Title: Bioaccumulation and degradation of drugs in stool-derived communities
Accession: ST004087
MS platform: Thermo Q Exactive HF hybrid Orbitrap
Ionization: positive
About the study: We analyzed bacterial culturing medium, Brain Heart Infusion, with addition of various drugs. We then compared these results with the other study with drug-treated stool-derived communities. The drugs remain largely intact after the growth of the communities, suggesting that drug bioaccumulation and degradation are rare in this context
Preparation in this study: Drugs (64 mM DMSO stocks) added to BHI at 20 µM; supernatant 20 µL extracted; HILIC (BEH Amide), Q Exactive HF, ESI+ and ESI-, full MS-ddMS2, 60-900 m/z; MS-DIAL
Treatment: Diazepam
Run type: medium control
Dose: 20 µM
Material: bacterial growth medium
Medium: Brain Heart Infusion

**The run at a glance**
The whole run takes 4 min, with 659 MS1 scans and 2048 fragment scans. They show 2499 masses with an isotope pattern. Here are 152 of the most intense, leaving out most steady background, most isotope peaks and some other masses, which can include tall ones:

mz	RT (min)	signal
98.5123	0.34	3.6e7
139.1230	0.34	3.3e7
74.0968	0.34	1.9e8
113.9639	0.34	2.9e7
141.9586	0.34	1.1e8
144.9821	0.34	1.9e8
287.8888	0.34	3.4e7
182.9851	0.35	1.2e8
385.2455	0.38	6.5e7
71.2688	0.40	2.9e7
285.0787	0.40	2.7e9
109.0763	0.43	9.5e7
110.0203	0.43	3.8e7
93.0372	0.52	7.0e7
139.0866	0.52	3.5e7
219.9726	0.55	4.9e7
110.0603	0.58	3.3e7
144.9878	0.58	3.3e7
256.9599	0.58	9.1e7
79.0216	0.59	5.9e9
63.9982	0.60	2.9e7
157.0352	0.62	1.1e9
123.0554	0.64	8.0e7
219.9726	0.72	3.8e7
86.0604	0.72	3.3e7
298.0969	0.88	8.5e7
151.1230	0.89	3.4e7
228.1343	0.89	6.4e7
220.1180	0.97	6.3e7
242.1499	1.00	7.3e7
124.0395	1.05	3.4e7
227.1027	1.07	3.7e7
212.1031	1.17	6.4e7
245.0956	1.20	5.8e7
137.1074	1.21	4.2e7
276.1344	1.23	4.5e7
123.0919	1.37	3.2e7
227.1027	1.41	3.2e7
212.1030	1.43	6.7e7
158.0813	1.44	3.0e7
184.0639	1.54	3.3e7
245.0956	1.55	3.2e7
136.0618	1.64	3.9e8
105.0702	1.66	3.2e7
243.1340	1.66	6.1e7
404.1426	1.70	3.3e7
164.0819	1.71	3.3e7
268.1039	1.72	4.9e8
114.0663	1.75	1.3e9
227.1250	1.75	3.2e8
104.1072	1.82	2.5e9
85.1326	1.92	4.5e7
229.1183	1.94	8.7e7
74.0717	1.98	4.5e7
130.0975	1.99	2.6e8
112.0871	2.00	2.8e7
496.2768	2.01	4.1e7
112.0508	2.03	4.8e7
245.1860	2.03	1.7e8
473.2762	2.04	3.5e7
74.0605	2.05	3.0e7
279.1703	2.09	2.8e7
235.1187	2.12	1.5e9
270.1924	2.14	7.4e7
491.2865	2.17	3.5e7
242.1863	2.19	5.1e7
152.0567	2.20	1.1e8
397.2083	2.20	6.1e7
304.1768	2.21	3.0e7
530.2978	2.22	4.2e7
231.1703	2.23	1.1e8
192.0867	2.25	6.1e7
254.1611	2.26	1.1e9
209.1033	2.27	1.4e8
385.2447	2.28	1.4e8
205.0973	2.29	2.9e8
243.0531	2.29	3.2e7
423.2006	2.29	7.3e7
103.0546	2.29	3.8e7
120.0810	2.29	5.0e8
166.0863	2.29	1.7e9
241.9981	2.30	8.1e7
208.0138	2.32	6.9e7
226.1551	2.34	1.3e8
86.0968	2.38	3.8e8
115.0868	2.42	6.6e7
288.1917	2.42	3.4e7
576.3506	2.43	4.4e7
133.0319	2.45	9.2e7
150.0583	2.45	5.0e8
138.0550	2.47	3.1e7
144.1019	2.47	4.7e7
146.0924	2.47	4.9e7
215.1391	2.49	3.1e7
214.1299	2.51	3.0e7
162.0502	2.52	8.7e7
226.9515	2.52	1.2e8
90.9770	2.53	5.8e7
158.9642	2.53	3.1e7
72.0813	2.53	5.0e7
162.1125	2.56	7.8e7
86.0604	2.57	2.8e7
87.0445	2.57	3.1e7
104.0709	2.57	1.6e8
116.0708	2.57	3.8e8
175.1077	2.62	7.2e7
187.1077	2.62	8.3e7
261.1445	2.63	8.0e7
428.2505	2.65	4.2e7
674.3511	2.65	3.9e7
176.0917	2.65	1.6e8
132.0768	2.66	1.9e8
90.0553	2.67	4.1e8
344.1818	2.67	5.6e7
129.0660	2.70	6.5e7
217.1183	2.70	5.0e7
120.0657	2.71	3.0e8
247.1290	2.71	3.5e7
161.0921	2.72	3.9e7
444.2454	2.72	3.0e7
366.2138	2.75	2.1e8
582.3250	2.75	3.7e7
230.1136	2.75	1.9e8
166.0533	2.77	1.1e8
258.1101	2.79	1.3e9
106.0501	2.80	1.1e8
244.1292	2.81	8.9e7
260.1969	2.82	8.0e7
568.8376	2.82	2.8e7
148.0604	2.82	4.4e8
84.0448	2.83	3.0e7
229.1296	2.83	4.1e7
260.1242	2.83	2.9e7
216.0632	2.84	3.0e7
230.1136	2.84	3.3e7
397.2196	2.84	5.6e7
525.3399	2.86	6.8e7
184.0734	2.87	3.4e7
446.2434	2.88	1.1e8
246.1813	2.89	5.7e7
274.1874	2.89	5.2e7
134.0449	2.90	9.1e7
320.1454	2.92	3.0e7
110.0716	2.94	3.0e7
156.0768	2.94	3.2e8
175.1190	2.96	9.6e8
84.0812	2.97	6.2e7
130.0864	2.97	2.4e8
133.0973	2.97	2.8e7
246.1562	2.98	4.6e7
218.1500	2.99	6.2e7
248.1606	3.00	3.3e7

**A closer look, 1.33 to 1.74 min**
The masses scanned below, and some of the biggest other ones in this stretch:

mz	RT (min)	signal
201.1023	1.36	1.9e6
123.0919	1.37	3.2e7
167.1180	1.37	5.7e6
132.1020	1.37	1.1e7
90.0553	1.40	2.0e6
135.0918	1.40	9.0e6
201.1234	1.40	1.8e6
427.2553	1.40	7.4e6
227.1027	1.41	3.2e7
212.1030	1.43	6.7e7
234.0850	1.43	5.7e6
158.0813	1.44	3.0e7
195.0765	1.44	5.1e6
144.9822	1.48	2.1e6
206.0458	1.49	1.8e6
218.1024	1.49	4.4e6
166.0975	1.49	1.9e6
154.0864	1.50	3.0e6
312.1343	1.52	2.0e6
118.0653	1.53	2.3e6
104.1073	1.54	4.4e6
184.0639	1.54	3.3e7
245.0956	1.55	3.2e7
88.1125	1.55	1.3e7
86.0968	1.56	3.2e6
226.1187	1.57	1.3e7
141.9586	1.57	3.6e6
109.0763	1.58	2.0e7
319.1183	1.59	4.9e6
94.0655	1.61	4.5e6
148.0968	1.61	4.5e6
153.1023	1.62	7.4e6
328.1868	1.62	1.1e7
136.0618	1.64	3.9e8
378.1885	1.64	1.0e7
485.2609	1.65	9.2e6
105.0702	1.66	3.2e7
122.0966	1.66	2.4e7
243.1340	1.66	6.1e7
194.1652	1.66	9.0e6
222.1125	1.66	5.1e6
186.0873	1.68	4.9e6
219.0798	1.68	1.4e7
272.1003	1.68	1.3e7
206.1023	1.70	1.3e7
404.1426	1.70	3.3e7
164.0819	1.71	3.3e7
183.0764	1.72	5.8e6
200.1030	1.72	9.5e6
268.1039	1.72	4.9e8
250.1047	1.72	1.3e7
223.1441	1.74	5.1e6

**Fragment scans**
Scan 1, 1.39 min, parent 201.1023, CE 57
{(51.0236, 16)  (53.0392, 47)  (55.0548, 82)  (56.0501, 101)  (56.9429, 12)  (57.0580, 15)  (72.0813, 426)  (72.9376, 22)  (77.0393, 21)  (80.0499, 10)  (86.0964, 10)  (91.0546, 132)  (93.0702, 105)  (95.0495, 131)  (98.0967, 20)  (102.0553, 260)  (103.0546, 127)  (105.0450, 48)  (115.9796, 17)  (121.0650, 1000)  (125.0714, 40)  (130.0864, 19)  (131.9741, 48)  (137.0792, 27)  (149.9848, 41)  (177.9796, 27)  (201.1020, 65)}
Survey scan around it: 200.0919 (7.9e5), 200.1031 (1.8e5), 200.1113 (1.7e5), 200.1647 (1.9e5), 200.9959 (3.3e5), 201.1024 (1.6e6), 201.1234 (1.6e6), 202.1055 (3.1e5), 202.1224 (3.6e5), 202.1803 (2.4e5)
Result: Best ion formula, uncertain: C12H13N2O+. (p = 0.66) The spectrum may be mixed.
Peaks: 53.0392 = C4H5+; 55.0548 = C4H7+; 56.0501 = C3H6N+; 91.0546 = C7H7+; 93.0702 = C7H9+; 95.0495 = C6H7O+; 103.0546 = C8H7+ loss of C4H6N2O; 105.0450 = C6H5N2+ loss of C6H8O; 121.0650 = C8H9O+ loss of C4H4N2; 201.1020 = C12H13N2O+ (precursor)

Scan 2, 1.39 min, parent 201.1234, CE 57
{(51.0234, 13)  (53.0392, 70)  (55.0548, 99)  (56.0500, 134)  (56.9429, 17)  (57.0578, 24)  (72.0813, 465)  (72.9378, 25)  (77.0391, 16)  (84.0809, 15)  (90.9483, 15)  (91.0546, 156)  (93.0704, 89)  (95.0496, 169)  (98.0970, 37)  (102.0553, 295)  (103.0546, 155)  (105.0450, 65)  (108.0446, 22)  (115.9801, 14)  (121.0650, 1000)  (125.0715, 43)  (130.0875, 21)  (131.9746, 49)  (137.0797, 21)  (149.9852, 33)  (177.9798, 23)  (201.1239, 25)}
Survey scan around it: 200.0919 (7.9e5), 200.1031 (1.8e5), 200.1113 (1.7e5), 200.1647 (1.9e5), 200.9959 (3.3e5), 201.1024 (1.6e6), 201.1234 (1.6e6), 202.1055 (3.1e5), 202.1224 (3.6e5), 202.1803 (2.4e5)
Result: [M+H]+ of C9H16N2O3; a weak lead is 1-(2-amino-3-methylbutanoyl)azetidine-2-carboxylic acid, CC(C)C(N)C(=O)N1CCC1C(=O)O or something close to it. (p = 0.54) The spectrum may be mixed.
Peaks: 53.0392 = C4H5+; 55.0548 = C4H7+; 56.0500 = C3H6N+; 72.0813 = C4H10N+; 91.0546 = C7H7+; 93.0704 = C7H9+; 95.0496 = C6H7O+; 102.0553 = C4H8NO2+ loss of C5H9NO; 103.0546 = C8H7+; 105.0450 = C6H5N2+; 121.0650 = C8H9O+; 125.0715 = C6H9N2O+ loss of C3H8O2; 201.1239 = C9H17N2O3+ (precursor)

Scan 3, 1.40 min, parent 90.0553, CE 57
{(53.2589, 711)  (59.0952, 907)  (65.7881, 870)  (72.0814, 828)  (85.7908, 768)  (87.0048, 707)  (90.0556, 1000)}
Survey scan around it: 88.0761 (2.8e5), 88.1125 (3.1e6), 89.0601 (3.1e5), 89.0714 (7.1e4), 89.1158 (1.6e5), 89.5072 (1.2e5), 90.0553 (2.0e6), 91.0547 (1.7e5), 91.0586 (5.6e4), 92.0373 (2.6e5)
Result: Composition C3H8NO2+; not identified further. Much of the strong signal is not assigned to this ion.

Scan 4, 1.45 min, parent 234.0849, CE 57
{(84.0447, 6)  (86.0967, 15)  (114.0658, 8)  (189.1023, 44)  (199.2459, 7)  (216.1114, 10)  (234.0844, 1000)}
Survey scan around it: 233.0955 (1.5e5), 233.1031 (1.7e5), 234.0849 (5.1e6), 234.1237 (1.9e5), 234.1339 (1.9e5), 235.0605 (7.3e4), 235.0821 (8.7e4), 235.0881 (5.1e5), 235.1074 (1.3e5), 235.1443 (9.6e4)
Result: Composition C9H13N3NaO3+; not identified further. Another ion of the same compound would help confirm this.

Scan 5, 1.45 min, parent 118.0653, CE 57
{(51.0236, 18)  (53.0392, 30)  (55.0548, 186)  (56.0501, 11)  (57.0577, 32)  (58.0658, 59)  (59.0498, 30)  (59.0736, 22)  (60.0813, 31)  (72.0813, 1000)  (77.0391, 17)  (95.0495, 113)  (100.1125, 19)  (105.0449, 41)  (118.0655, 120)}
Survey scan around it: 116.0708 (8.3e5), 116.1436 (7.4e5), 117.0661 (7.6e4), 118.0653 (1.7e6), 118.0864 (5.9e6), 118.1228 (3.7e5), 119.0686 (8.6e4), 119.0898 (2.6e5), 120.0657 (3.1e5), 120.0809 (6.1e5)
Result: Composition C8H8N+; not identified further. This scan alone may not settle the call. Much of the strong signal is not assigned to this ion. The spectrum may be mixed.

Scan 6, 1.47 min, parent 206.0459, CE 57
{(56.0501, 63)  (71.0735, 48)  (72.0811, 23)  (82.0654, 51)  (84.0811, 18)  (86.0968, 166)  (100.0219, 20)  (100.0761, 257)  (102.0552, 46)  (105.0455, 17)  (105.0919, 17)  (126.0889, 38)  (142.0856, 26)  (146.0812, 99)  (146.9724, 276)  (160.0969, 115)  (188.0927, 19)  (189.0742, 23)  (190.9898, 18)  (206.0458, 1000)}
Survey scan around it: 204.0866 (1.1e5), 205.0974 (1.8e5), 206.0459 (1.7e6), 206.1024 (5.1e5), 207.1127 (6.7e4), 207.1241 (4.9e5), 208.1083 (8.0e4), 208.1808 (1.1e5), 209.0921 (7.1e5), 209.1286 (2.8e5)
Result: [M+Na]+ of C5H13NO4S, probably choline sulfate, C[N+](C)(C)CCOS(=O)(=O)[O-]. (p = 0.72).
Structure candidates for C5H13NO4S [M+Na]+, most likely first: choline sulfate, C[N+](C)(C)CCOS(=O)(=O)[O-] (0.72); not listed (0.28)
Peaks: 56.0501 = C3H6N+; 72.0811 = C4H10N+; 82.0654 = C5H8N+; 84.0811 = C5H10N+; 86.0968 = C5H12N+; 100.0219 = C4H6NS+; 100.0761 = C5H10NO+; 102.0552 = C4H8NO2+; 105.0919 = C5H13O2+; 126.0889 = C5H13NNaO+ from *OCC[N+](C)(C)C; 146.9724 = C2H4NaO4S+ loss of C3H9N; 206.0458 = C5H13NNaO4S+ (precursor)

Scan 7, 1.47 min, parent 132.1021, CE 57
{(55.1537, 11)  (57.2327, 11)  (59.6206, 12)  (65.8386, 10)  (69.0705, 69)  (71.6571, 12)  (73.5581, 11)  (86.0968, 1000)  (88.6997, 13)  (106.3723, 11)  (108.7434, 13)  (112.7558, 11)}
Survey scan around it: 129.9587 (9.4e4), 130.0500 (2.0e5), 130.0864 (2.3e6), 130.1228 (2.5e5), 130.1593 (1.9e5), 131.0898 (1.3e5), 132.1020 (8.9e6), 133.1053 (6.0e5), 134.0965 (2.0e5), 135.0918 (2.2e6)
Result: Composition C6H14NO2+; not identified further. (p = 1.00). Likely class: Carboxylic acids and derivatives. Possibly formed in the source.
Peaks: 69.0705 = C5H9+ loss of CH5NO2; 86.0968 = C5H12N+ loss of CH2O2

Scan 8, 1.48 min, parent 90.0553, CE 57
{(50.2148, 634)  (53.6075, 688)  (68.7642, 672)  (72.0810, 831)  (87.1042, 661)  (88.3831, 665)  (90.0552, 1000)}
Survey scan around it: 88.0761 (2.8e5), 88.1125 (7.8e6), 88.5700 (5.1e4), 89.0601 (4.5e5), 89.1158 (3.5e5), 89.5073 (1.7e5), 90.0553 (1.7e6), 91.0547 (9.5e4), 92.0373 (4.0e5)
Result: Best ion formula, uncertain: C3H8NO2+. This scan alone may not settle the call. Much of the strong signal is not assigned to this ion.

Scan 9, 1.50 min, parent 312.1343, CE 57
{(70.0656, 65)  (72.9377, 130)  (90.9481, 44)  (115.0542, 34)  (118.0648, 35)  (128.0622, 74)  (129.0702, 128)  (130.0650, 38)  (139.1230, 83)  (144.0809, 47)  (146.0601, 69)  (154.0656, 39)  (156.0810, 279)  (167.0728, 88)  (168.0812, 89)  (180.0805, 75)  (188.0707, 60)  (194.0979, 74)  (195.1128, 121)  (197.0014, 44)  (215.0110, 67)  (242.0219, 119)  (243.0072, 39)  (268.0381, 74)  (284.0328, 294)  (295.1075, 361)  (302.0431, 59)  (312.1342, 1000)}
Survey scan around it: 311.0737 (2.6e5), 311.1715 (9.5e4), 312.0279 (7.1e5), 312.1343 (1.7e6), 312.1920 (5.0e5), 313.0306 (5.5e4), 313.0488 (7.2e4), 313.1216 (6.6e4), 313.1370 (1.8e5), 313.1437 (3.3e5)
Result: Best ion formula, uncertain: C17H18N3O3+. This spectrum alone may not be enough to confirm it. (p = 0.82).
Peaks: 70.0656 = C4H8N+; 115.0542 = C9H7+; 118.0648 = C8H8N+; 128.0622 = C10H8+•; 129.0702 = C10H9+; 130.0650 = C9H8N+; 144.0809 = C10H10N+; 146.0601 = C9H8NO+; 154.0656 = C11H8N+; 156.0810 = C11H10N+; 167.0728 = C12H9N+•; 168.0812 = C12H10N+; 180.0805 = C13H10N+; 188.0707 = C11H10NO2+; 194.0979 = C14H12N+; 295.1075 = C17H15N2O3+ loss of NH3; 312.1342 = C17H18N3O3+ (precursor)

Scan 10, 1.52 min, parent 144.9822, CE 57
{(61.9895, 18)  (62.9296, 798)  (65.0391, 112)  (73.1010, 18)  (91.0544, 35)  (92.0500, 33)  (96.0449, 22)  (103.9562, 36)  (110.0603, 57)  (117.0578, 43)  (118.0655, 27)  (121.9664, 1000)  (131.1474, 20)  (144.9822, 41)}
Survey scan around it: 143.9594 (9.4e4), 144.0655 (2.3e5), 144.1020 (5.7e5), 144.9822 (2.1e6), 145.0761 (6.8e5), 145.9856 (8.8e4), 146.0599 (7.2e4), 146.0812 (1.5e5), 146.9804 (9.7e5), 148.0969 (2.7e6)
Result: Reads as inorganic or metal-containing ion. This scan alone may not settle the call. (p = 0.78)

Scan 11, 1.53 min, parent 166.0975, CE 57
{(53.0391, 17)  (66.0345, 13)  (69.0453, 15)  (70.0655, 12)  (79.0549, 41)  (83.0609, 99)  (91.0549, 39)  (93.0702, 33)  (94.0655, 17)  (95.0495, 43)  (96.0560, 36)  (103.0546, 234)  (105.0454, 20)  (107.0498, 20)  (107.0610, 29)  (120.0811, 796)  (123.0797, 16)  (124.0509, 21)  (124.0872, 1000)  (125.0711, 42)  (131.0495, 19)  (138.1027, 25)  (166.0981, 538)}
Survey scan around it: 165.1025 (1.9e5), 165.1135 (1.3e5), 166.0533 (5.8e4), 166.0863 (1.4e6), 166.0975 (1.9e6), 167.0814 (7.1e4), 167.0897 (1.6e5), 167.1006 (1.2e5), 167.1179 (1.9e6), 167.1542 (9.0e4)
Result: Likely formula C8H11N3O ([M+H]+, ion C8H12N3O+).

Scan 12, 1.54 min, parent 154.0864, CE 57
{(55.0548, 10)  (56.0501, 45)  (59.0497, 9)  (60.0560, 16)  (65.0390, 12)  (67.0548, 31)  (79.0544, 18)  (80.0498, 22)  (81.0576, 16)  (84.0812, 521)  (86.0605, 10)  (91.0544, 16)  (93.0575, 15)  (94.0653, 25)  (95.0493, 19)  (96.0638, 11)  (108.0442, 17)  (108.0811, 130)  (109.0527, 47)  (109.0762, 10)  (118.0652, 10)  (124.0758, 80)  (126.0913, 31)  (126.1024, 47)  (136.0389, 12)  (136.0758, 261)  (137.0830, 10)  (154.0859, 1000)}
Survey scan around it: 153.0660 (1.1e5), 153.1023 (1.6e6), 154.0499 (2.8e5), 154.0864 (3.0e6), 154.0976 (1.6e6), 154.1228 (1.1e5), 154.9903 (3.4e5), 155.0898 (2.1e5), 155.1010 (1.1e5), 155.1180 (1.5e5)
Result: Likely formula C8H11NO2 ([M+H]+, ion C8H12NO2+). (p = 0.71).
Peaks: 56.0501 = C3H6N+ loss of C5H6O2; 67.0548 = C5H7+ loss of C3H5NO2; 80.0498 = C5H6N+ loss of C3H6O2; 84.0812 = C5H10N+ loss of C3H2O2; 94.0653 = C6H8N+ loss of C2H4O2; 108.0811 = C7H10N+ loss of CH2O2; 124.0758 = C7H10NO+ loss of CH2O; 126.0913 = C7H12NO+ loss of CO; 136.0758 = C8H10NO+ loss of H2O; 154.0859 = C8H12NO2+ (precursor)

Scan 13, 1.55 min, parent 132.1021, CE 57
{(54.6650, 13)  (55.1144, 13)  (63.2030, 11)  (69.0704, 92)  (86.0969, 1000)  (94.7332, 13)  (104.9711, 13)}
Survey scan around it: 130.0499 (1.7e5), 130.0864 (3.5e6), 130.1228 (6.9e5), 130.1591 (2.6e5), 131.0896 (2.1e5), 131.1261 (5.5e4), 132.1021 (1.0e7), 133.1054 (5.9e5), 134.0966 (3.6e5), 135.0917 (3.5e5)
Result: Likely formula C6H13NO2 ([M+H]+, ion C6H14NO2+). (p = 0.83).
Structure candidates for C6H13NO2 [M+H]+, most likely first: Leucine, CC(C)CC(N)C(=O)O (0.34); Isoleucine, CCC(C)C(N)C(=O)O (0.10); Norleucine, CCCCC(N)C(=O)O (0.04); not listed (0.52)
Peaks: 69.0704 = C5H9+ loss of CH5NO2; 86.0969 = C5H12N+ loss of CH2O2

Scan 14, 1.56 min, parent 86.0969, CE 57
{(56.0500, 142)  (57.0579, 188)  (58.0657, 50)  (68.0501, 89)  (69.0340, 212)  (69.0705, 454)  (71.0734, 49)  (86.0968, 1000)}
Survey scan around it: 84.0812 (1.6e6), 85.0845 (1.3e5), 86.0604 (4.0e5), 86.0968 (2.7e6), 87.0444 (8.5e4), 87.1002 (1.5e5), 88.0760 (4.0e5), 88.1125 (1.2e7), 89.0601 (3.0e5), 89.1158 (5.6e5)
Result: Neutral losses: NH3 to 69.0705, C2H4 to 58.0657. Low-mass fragments fit 69.0705 C5H9+, 58.0657 C3H8N+, 56.0500 C3H6N+. No formula scored well. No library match.

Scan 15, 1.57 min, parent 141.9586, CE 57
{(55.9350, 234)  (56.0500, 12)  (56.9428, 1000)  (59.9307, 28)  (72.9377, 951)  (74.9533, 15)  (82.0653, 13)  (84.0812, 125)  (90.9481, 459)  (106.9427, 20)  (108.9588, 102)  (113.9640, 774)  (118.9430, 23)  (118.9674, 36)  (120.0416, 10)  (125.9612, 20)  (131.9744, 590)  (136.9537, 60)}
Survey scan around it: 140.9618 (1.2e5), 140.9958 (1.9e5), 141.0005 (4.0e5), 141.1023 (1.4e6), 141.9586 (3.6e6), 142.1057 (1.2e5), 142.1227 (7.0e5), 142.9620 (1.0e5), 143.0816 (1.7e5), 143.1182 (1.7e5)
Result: Reads as inorganic or metal-containing ion. (p = 0.80)

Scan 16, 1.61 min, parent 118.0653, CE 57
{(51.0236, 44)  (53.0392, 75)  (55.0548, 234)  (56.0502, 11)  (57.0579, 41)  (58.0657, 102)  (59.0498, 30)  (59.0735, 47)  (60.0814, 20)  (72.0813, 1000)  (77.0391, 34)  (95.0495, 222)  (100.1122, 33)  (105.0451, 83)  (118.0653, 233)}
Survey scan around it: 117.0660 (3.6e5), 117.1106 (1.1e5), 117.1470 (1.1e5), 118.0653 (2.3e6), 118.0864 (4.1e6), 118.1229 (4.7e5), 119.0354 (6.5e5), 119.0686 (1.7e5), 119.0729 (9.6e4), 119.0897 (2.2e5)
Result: Composition C8H8N+; not identified further. Possibly formed in the source. Much of the strong signal is not assigned to this ion. The spectrum may be mixed.

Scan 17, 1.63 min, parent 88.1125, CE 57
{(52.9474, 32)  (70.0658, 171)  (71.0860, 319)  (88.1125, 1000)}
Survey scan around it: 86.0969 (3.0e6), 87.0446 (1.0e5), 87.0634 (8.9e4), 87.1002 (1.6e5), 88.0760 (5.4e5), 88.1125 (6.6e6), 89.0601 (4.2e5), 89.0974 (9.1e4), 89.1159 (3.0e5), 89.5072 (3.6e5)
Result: Best ion formula, uncertain: C5H14N+. (p = 0.65). Likely class: Organonitrogen compounds.
Peaks: 71.0860 = C5H11+ loss of NH3; 88.1125 = C5H14N+ (precursor)

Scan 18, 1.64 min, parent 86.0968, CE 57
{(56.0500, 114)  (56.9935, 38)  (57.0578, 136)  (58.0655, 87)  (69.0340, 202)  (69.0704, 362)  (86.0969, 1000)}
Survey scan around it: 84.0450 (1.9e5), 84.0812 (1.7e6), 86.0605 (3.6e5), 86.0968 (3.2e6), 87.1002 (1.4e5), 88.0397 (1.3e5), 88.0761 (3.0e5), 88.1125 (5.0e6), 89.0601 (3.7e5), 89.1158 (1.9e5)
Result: Likely formula C5H11N ([M+H]+, ion C5H12N+). (p = 0.79).
Structure candidates for C5H11N [M+H]+, most likely first: pentan-2-imine, CCCC(C)=N (0.15); Piperidine, C1CCNCC1 (0.10); not listed (0.75)
Peaks: 56.0500 = C3H6N+ loss of C2H6; 58.0655 = C3H8N+ loss of C2H4; 69.0704 = C5H9+ loss of NH3; 86.0969 = C5H12N+ (precursor)

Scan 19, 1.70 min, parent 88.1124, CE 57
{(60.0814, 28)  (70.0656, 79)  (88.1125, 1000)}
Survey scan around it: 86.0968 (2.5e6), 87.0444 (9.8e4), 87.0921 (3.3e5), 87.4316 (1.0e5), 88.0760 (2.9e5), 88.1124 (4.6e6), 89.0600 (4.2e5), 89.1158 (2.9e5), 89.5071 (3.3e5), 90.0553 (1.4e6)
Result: Likely formula C5H13N ([M+H]+, ion C5H14N+).

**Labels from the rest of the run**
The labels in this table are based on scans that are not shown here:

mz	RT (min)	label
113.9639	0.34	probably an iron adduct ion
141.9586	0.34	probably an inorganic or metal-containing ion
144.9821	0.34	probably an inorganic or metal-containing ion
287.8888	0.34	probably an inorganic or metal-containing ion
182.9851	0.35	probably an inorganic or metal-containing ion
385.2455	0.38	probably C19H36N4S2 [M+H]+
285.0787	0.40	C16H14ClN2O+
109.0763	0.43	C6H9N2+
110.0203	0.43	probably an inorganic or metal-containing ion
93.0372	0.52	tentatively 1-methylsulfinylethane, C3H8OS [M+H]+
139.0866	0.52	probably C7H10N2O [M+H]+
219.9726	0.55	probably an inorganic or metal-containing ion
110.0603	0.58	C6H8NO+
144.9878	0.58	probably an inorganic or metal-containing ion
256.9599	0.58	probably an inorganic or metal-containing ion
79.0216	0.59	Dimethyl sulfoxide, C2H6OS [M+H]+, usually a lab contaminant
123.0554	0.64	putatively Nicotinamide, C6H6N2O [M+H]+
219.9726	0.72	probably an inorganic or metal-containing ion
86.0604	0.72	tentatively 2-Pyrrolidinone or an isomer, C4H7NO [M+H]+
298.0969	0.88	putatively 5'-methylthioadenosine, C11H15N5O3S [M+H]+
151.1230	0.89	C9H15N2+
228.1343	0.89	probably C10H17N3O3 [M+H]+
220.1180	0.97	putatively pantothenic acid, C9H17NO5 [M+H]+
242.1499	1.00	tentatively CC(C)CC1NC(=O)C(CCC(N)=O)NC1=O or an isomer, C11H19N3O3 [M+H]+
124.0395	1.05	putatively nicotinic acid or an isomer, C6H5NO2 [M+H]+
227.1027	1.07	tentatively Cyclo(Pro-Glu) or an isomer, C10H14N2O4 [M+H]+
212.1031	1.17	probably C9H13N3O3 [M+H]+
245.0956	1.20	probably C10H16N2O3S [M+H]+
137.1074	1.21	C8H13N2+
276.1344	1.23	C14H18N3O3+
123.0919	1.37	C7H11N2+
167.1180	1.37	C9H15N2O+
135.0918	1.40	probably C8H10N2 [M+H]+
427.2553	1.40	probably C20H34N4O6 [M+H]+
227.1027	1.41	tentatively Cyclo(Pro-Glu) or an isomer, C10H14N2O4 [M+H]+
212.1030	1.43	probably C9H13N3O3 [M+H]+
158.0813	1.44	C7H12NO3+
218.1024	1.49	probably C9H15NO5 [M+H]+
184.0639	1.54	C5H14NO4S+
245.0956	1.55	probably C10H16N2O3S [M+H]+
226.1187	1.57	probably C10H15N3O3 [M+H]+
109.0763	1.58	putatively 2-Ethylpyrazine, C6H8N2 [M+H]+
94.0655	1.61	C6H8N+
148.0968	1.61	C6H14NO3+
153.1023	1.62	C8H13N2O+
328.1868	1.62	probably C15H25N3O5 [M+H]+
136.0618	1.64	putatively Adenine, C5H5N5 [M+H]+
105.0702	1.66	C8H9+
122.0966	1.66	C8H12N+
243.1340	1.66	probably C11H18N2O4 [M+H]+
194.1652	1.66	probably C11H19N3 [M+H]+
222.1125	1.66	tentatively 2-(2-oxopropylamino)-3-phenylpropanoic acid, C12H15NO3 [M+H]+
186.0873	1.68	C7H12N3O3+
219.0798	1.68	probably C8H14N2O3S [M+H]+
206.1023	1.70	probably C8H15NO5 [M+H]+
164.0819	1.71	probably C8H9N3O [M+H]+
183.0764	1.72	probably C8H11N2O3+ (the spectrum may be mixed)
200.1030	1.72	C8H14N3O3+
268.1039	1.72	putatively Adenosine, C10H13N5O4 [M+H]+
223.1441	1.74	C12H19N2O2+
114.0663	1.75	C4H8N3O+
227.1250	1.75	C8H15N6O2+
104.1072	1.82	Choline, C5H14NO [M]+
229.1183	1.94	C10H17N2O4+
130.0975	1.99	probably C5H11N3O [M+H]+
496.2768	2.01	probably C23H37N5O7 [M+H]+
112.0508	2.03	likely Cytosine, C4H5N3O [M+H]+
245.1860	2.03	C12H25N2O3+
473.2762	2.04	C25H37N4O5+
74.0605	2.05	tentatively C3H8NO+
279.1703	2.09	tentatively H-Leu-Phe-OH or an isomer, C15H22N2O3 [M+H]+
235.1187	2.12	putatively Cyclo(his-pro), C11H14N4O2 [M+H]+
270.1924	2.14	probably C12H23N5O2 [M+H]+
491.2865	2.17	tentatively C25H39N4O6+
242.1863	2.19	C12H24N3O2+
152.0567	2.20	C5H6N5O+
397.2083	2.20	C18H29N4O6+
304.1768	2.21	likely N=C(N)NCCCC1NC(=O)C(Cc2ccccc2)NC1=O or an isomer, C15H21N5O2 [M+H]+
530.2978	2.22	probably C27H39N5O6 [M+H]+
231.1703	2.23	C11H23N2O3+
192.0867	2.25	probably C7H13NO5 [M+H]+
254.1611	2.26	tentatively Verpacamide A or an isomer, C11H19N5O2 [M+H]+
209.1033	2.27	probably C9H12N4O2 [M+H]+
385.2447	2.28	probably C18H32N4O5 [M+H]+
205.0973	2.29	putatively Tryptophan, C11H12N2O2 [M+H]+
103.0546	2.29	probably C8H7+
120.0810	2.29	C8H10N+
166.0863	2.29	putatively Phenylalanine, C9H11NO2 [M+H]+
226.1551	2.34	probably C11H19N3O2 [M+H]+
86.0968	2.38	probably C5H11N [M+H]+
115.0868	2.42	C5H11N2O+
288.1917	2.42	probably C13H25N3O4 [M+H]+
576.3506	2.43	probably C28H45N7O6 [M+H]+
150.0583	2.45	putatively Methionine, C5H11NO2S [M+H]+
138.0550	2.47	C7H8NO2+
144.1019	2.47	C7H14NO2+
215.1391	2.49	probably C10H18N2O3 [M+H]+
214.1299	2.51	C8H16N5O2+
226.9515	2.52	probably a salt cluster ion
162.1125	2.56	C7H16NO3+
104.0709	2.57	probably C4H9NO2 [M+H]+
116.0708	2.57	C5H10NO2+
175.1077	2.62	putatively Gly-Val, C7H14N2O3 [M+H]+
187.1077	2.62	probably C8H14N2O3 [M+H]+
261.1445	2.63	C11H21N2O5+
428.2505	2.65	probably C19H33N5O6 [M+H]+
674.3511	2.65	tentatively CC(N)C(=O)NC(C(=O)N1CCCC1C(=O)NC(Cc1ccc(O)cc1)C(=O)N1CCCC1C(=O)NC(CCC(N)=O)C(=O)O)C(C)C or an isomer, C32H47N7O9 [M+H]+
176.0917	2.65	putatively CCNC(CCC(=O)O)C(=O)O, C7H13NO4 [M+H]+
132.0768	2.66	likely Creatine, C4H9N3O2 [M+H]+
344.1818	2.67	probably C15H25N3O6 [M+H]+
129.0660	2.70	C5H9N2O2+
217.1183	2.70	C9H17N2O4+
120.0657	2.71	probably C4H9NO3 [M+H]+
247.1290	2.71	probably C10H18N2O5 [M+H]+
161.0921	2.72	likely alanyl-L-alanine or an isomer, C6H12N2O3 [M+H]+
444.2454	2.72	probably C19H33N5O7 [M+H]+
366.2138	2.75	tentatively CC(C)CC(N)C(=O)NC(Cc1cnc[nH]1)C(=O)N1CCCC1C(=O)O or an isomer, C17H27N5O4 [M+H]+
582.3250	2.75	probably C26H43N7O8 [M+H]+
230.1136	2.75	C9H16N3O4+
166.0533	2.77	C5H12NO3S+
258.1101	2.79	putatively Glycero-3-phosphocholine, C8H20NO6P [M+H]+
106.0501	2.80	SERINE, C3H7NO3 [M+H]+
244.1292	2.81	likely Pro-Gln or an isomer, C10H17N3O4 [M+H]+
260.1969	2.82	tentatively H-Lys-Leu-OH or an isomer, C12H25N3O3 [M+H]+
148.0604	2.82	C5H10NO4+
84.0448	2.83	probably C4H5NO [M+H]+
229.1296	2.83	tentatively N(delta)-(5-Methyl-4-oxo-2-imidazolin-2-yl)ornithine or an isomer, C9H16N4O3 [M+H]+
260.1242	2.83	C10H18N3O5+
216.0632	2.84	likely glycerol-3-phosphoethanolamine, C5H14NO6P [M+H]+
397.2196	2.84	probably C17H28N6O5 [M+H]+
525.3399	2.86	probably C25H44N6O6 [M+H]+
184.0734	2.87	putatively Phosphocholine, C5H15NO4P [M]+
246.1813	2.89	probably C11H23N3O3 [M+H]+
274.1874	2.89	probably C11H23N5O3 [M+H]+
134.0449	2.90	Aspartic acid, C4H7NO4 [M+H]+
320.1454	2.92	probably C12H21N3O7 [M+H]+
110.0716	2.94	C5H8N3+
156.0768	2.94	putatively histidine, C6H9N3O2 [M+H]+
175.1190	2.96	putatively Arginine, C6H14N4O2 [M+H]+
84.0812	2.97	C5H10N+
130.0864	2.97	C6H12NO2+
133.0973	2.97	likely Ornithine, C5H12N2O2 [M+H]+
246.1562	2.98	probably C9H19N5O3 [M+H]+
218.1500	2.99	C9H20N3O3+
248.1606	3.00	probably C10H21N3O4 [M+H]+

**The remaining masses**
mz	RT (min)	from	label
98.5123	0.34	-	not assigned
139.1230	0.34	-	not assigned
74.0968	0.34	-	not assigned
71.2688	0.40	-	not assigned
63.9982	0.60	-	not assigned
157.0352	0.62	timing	probably [2M+H]+ of the molecule that gives 79.0216 (Dimethyl sulfoxide), usually a lab contaminant
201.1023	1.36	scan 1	tentatively C12H13N2O+ (the spectrum may be mixed)
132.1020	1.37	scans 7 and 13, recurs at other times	probably C6H13NO2 [M+H]+ (perhaps background, or a peak's tail)
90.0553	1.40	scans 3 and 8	probably C3H8NO2+ (the spectrum may be mixed)
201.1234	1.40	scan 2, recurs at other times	tentatively 1-(2-amino-3-methylbutanoyl)azetidine-2-carboxylic acid or an isomer, C9H16N2O3 [M+H]+ (the spectrum may be mixed) (perhaps background, or a peak's tail)
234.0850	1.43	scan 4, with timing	probably [M+Na]+ of the molecule that gives 212.1030 (C9H13N3O3)
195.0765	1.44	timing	probably [M+H-NH3]+ of the molecule that gives 212.1030 (C9H13N3O3)
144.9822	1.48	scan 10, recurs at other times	probably an inorganic or metal-containing ion (perhaps background, or a peak's tail)
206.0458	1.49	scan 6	likely choline sulfate, C5H13NO4S [M+Na]+
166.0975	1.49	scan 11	probably C8H11N3O [M+H]+
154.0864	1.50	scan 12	probably C8H11NO2 [M+H]+
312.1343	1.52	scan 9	tentatively C17H18N3O3+
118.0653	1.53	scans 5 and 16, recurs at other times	probably C8H8N+ (the spectrum may be mixed) (perhaps background, or a peak's tail)
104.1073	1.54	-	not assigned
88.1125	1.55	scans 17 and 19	probably C5H13N [M+H]+
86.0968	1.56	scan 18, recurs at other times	probably C5H11N [M+H]+ (perhaps background, or a peak's tail)
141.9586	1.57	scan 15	probably an inorganic or metal-containing ion
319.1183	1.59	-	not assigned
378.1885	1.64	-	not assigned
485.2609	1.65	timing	probably [2M+H]+ of the molecule that gives 243.1340 (C11H18N2O4)
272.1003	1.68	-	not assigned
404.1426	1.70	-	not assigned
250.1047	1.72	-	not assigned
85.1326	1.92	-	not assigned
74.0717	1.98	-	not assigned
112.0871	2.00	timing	probably [M+H-H2O]+ of the molecule that gives 130.0975 (C5H11N3O)
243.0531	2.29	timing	probably [M+K]+ of the molecule that gives 205.0973 (putatively Tryptophan)
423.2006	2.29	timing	probably [M+K]+ of the molecule that gives 385.2447 (C18H32N4O5)
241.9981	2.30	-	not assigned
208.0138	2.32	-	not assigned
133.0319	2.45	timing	probably [M+H-NH3]+ of the molecule that gives 150.0583 (putatively Methionine)
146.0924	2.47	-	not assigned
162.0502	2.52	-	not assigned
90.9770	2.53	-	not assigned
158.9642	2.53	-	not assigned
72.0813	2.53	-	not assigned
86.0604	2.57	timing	probably [M+H-H2O]+ of the molecule that gives 104.0709 (C4H9NO2)
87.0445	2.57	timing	probably [M+H-NH3]+ of the molecule that gives 104.0709 (C4H9NO2)
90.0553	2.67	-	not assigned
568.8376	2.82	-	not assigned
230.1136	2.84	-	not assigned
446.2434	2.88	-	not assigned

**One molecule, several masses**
- At 0.59 min, 2 masses probably come from one molecule, Dimethyl sulfoxide (C2H6OS), usually a lab contaminant: 79.0216 [M+H]+ and 157.0352 [2M+H]+.
- At 1.43 min, 3 masses probably come from one molecule, C9H13N3O3: 212.1030 [M+H]+, 234.0850 [M+Na]+ and 195.0765 [M+H-NH3]+.
- At 1.66 min, 2 masses probably come from one molecule, C11H18N2O4: 243.1340 [M+H]+ and 485.2609 [2M+H]+.
- At 1.99 min, 2 masses probably come from one molecule, C5H11N3O: 130.0975 [M+H]+ and 112.0871 [M+H-H2O]+.
- At 2.28 min, 2 masses probably come from one molecule, C18H32N4O5: 385.2447 [M+H]+ and 423.2006 [M+K]+.
- At 2.29 min, 2 masses probably come from one molecule, putatively Tryptophan (C11H12N2O2): 205.0973 [M+H]+ and 243.0531 [M+K]+.
- At 2.45 min, 2 masses probably come from one molecule, putatively Methionine (C5H11NO2S): 150.0583 [M+H]+ and 133.0319 [M+H-NH3]+.
- At 2.57 min, 3 masses probably come from one molecule, C4H9NO2: 104.0709 [M+H]+, 86.0604 [M+H-H2O]+ and 87.0445 [M+H-NH3]+.